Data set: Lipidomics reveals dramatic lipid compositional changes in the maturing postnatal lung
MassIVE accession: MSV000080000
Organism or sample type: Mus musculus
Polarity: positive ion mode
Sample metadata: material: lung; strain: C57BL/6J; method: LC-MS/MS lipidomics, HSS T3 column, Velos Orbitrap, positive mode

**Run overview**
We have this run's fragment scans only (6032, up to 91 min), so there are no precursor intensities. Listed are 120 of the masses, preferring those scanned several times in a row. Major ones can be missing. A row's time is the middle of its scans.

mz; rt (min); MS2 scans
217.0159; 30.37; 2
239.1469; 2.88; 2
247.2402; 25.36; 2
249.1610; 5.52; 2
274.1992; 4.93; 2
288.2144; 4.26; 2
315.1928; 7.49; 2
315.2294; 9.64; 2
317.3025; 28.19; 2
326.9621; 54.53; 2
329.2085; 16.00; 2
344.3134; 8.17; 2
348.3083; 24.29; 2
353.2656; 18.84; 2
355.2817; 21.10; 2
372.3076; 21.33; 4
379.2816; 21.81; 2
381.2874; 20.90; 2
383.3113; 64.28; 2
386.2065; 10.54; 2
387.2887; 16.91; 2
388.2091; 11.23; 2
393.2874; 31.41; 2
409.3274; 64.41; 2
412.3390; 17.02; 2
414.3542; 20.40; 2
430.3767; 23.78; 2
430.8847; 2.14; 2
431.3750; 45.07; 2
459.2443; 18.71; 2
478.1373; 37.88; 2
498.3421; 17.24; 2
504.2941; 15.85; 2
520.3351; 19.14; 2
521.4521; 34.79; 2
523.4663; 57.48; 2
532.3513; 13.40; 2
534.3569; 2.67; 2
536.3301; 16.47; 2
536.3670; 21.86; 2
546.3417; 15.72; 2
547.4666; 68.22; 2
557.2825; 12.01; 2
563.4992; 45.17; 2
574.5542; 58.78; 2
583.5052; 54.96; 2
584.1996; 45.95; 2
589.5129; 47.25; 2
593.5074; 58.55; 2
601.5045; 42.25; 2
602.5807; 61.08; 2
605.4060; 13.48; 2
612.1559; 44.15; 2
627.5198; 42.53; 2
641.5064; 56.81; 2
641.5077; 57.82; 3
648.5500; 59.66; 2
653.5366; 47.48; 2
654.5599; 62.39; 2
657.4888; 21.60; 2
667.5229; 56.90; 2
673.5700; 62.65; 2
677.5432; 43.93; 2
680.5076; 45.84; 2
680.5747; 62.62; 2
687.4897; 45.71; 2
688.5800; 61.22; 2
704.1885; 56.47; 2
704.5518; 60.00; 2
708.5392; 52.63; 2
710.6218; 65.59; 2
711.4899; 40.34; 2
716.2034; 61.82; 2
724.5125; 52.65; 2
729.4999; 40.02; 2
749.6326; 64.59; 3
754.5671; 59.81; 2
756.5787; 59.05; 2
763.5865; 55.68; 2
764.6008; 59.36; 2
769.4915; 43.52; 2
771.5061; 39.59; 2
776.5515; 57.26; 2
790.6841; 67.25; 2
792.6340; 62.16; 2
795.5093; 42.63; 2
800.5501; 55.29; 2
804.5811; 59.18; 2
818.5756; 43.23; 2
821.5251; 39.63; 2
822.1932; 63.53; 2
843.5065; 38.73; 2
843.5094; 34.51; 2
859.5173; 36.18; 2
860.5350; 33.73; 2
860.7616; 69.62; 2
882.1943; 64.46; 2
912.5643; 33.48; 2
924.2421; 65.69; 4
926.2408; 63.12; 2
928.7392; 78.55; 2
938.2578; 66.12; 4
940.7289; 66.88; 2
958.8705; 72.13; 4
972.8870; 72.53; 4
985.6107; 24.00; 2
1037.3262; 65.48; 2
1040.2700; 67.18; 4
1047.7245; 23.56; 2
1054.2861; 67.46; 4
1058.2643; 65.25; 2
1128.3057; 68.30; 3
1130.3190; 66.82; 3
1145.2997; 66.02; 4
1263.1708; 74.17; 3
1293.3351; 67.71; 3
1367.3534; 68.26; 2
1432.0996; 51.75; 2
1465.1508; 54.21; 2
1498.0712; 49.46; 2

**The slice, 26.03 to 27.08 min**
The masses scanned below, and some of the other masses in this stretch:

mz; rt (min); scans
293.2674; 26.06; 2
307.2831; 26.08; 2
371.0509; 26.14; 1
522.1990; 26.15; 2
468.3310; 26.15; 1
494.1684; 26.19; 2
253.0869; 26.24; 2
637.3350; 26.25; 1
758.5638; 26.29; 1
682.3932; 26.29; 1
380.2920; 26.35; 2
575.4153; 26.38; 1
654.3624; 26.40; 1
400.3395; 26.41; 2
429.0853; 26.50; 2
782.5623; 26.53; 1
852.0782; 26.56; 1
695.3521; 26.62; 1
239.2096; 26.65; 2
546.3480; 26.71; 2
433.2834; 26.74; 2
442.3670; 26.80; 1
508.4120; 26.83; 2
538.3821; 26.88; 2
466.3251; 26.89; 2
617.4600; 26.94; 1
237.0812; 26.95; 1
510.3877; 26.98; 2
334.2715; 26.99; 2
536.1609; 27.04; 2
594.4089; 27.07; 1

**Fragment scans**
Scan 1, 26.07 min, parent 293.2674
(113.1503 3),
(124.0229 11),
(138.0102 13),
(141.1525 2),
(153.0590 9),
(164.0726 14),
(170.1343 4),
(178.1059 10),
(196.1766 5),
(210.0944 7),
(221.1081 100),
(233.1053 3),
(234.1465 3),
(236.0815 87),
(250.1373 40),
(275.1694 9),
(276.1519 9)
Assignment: Composition C17H33N4+; not identified further. This scan alone may not settle the call. Some main peaks are unassigned, so the spectrum may be mixed.

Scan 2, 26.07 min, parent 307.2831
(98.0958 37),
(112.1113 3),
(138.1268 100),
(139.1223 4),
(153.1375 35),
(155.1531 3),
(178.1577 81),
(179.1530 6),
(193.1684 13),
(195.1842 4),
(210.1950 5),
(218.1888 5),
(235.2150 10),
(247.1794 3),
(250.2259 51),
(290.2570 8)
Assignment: C18H35N4+; most likely C18H34N4 as [M+H]+. No structure assigned. (p = 0.99).
Assigned peaks: 98.0958 C6H12N+; 138.1268 C9H16N+; 139.1223 C8H15N2+; 153.1375 C9H17N2+; 178.1577 C12H20N+; 179.1530 C11H19N2+; 193.1684 C12H21N2+; 195.1842 C12H23N2+; 210.1950 C12H24N3+ loss of C6H11N; 218.1888 C15H24N+ loss of C3H11N3; 235.2150 C15H27N2+ loss of C3H8N2; 250.2259 C15H28N3+ loss of C3H7N; 290.2570 C18H32N3+ loss of NH3
Structure candidates for C18H34N4 [M+H]+, most likely first: CC1(C)CC(=NN=C2CC(C)(C)NC(C)(C)C2)CC(C)(C)N1 0.22; CCC1CC(=NN=C2CC(C)(C)NC(C)(C)C2)CC(C)(C)N1 0.09; other 0.69

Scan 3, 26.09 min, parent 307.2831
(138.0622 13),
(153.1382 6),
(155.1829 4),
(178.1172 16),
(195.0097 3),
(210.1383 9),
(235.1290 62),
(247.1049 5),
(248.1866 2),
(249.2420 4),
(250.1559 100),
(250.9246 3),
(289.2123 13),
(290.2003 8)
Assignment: Composition C18H35N4+; not identified further. This scan alone may not settle the call. Some main peaks are unassigned, so the spectrum may be mixed.

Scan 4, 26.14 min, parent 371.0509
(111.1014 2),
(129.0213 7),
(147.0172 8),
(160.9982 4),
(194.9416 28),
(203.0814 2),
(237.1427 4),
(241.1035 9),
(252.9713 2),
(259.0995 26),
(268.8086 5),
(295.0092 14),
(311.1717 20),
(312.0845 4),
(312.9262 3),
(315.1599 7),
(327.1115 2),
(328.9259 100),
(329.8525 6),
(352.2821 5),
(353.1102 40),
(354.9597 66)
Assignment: Reads as metal adduct ion. This scan alone may not settle the call. (p = 0.76)

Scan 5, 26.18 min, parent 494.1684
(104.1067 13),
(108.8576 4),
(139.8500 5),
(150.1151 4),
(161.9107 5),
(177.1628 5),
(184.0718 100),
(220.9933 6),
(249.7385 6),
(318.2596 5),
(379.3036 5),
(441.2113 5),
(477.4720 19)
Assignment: Fragments with one fitting formula: 104.1067 C5H14NO+. Ranked ion formulas (unconfirmed): C27H29NO6P+ 0.17. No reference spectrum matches.

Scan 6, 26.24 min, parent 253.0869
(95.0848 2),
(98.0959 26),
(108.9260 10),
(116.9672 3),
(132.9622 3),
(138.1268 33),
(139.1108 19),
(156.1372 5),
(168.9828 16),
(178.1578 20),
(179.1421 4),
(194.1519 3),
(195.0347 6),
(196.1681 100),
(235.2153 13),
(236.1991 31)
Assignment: Fragments with one fitting formula: 139.1108 C9H15O+. No formula scored well. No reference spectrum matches.

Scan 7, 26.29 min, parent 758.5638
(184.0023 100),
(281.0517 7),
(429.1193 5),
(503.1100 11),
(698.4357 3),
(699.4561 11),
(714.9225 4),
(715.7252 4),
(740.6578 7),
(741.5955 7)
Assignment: Tentatively the lipid PC 34:2 (C42H80NO8P, [M+H]+). (p = 0.58)

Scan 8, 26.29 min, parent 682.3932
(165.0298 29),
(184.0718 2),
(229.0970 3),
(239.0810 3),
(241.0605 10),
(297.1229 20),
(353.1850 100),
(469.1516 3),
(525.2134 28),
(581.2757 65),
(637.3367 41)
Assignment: Mass differences fit C2H7N to 637.3367. No formula scored well. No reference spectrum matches.

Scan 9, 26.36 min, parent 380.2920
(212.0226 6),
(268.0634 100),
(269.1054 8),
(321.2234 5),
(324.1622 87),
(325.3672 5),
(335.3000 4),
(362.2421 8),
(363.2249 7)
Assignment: Composition C26H38NO+; not identified further. This scan alone may not settle the call. Some main peaks are unassigned, so the spectrum may be mixed.

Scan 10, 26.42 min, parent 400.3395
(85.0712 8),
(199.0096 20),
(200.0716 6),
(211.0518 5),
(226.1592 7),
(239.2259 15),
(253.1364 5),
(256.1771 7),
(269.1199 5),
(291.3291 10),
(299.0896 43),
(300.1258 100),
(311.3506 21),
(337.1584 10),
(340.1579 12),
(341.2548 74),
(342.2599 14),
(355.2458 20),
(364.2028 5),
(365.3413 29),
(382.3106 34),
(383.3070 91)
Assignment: Composition C23H46NO4+; not identified further. This scan alone may not settle the call. Some main peaks are unassigned, so the spectrum may be mixed.

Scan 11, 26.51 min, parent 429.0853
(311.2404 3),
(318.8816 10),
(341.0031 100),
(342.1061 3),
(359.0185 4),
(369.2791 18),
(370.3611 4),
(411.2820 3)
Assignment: Reads as siloxane background ion. This scan alone may not settle the call. (p = 0.93)

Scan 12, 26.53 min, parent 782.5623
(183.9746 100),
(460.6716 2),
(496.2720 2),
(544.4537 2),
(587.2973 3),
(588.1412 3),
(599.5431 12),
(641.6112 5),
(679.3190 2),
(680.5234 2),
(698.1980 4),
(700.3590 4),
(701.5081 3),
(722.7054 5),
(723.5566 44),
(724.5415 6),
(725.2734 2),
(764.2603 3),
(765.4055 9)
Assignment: Likely the lipid PC 36:4 (C44H80NO8P, [M+H]+). (p = 0.76)

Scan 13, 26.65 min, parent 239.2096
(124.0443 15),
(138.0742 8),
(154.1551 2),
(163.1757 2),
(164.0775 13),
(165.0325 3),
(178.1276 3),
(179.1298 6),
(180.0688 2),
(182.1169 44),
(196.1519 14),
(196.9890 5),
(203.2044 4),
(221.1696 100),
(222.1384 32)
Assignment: Composition C14H27N2O+; not identified further. This scan alone may not settle the call. Some main peaks are unassigned, so the spectrum may be mixed.

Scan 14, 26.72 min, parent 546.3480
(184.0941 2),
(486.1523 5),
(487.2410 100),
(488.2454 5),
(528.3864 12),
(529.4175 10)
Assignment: Ion formula probably C26H54NNaO7P+. Some main peaks are unassigned, so the spectrum may be mixed.

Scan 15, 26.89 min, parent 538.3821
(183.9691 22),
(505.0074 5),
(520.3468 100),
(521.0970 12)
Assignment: Ion formula probably C27H57NO7P+. Some main peaks are unassigned, so the spectrum may be mixed.

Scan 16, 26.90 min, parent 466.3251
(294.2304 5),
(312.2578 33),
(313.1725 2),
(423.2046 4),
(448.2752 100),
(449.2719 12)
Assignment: Composition C23H49NO6P+; not identified further. This scan alone may not settle the call. Some main peaks are unassigned, so the spectrum may be mixed.

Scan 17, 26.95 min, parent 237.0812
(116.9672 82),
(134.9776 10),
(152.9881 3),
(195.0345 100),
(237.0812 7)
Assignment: Reads as inorganic or metal-containing ion. (p = 0.93)

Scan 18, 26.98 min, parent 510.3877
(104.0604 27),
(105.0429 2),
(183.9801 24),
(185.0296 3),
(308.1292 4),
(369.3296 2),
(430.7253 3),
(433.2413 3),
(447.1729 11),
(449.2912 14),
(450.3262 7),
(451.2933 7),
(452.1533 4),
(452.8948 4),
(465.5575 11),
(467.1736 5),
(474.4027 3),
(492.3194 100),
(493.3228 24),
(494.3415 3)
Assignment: Composition C26H57NO6P+; not identified further. This scan alone may not settle the call. Some main peaks are unassigned, so the spectrum may be mixed.

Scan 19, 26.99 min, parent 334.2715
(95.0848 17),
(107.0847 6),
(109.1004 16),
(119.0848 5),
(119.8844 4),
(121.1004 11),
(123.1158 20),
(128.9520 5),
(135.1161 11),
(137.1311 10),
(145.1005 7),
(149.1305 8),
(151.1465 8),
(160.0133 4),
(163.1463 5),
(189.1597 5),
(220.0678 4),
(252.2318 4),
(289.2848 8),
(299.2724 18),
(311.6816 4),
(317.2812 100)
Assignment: Ion formula probably C21H36NO2+.

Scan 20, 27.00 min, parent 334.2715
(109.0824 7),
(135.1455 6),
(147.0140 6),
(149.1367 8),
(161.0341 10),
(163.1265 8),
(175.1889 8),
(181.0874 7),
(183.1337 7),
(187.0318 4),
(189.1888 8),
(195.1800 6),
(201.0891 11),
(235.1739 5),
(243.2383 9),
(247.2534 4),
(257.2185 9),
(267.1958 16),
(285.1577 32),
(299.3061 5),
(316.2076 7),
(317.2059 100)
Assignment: Ion formula probably C21H36NO2+. Some main peaks are unassigned, so the spectrum may be mixed.

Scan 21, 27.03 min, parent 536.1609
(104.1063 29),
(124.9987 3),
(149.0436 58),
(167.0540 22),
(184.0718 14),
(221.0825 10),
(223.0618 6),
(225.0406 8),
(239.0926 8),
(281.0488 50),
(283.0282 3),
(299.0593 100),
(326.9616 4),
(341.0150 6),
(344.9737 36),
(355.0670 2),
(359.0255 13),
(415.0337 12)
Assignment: Fragments with one fitting formula: 149.0436 C5H9O5+, 104.1063 C5H14NO+. Often a marker: 104.1063 (choline); isomers are possible. No formula scored well. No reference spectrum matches.

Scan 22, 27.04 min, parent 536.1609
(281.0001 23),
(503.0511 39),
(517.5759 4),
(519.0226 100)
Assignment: Reads as siloxane background ion. This scan alone may not settle the call. (p = 0.93)

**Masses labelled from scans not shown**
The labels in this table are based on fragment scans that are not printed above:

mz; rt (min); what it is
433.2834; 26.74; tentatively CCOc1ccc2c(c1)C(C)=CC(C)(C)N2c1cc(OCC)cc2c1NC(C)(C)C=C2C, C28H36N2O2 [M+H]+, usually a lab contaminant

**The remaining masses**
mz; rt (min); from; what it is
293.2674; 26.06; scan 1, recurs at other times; probably C17H33N4+ (the spectrum may be mixed) (perhaps background, or a peak's tail)
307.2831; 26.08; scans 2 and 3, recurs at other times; probably C18H34N4 [M+H]+ (perhaps background, or a peak's tail)
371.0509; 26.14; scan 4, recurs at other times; probably a metal adduct ion (perhaps background, or a peak's tail)
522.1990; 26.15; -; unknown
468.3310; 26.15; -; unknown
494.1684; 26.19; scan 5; unknown
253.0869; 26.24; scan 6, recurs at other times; unknown (perhaps background, or a peak's tail)
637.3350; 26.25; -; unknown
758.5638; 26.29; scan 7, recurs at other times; tentatively PC 34:2, C42H80NO8P [M+H]+ (perhaps background, or a peak's tail)
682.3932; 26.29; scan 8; unknown
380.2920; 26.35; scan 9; probably C26H38NO+ (the spectrum may be mixed)
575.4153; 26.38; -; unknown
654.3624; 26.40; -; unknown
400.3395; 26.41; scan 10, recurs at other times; probably C23H46NO4+ (the spectrum may be mixed) (perhaps background, or a peak's tail)
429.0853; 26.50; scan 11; probably a siloxane background ion
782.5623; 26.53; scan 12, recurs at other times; likely PC 36:4, C44H80NO8P [M+H]+ (perhaps background, or a peak's tail)
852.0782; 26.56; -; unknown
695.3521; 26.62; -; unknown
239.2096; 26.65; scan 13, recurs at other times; probably C14H27N2O+ (the spectrum may be mixed) (perhaps background, or a peak's tail)
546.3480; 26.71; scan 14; tentatively C26H54NNaO7P+ (the spectrum may be mixed)
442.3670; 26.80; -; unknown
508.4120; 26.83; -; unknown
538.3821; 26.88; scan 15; tentatively C27H57NO7P+ (the spectrum may be mixed)
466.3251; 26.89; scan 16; probably C23H49NO6P+ (the spectrum may be mixed)
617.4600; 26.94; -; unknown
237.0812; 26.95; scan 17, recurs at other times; probably an inorganic or metal-containing ion (perhaps background, or a peak's tail)
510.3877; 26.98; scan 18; probably C26H57NO6P+ (the spectrum may be mixed)
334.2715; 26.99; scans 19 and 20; tentatively C21H36NO2+
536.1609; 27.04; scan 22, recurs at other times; probably a siloxane background ion (perhaps background, or a peak's tail)
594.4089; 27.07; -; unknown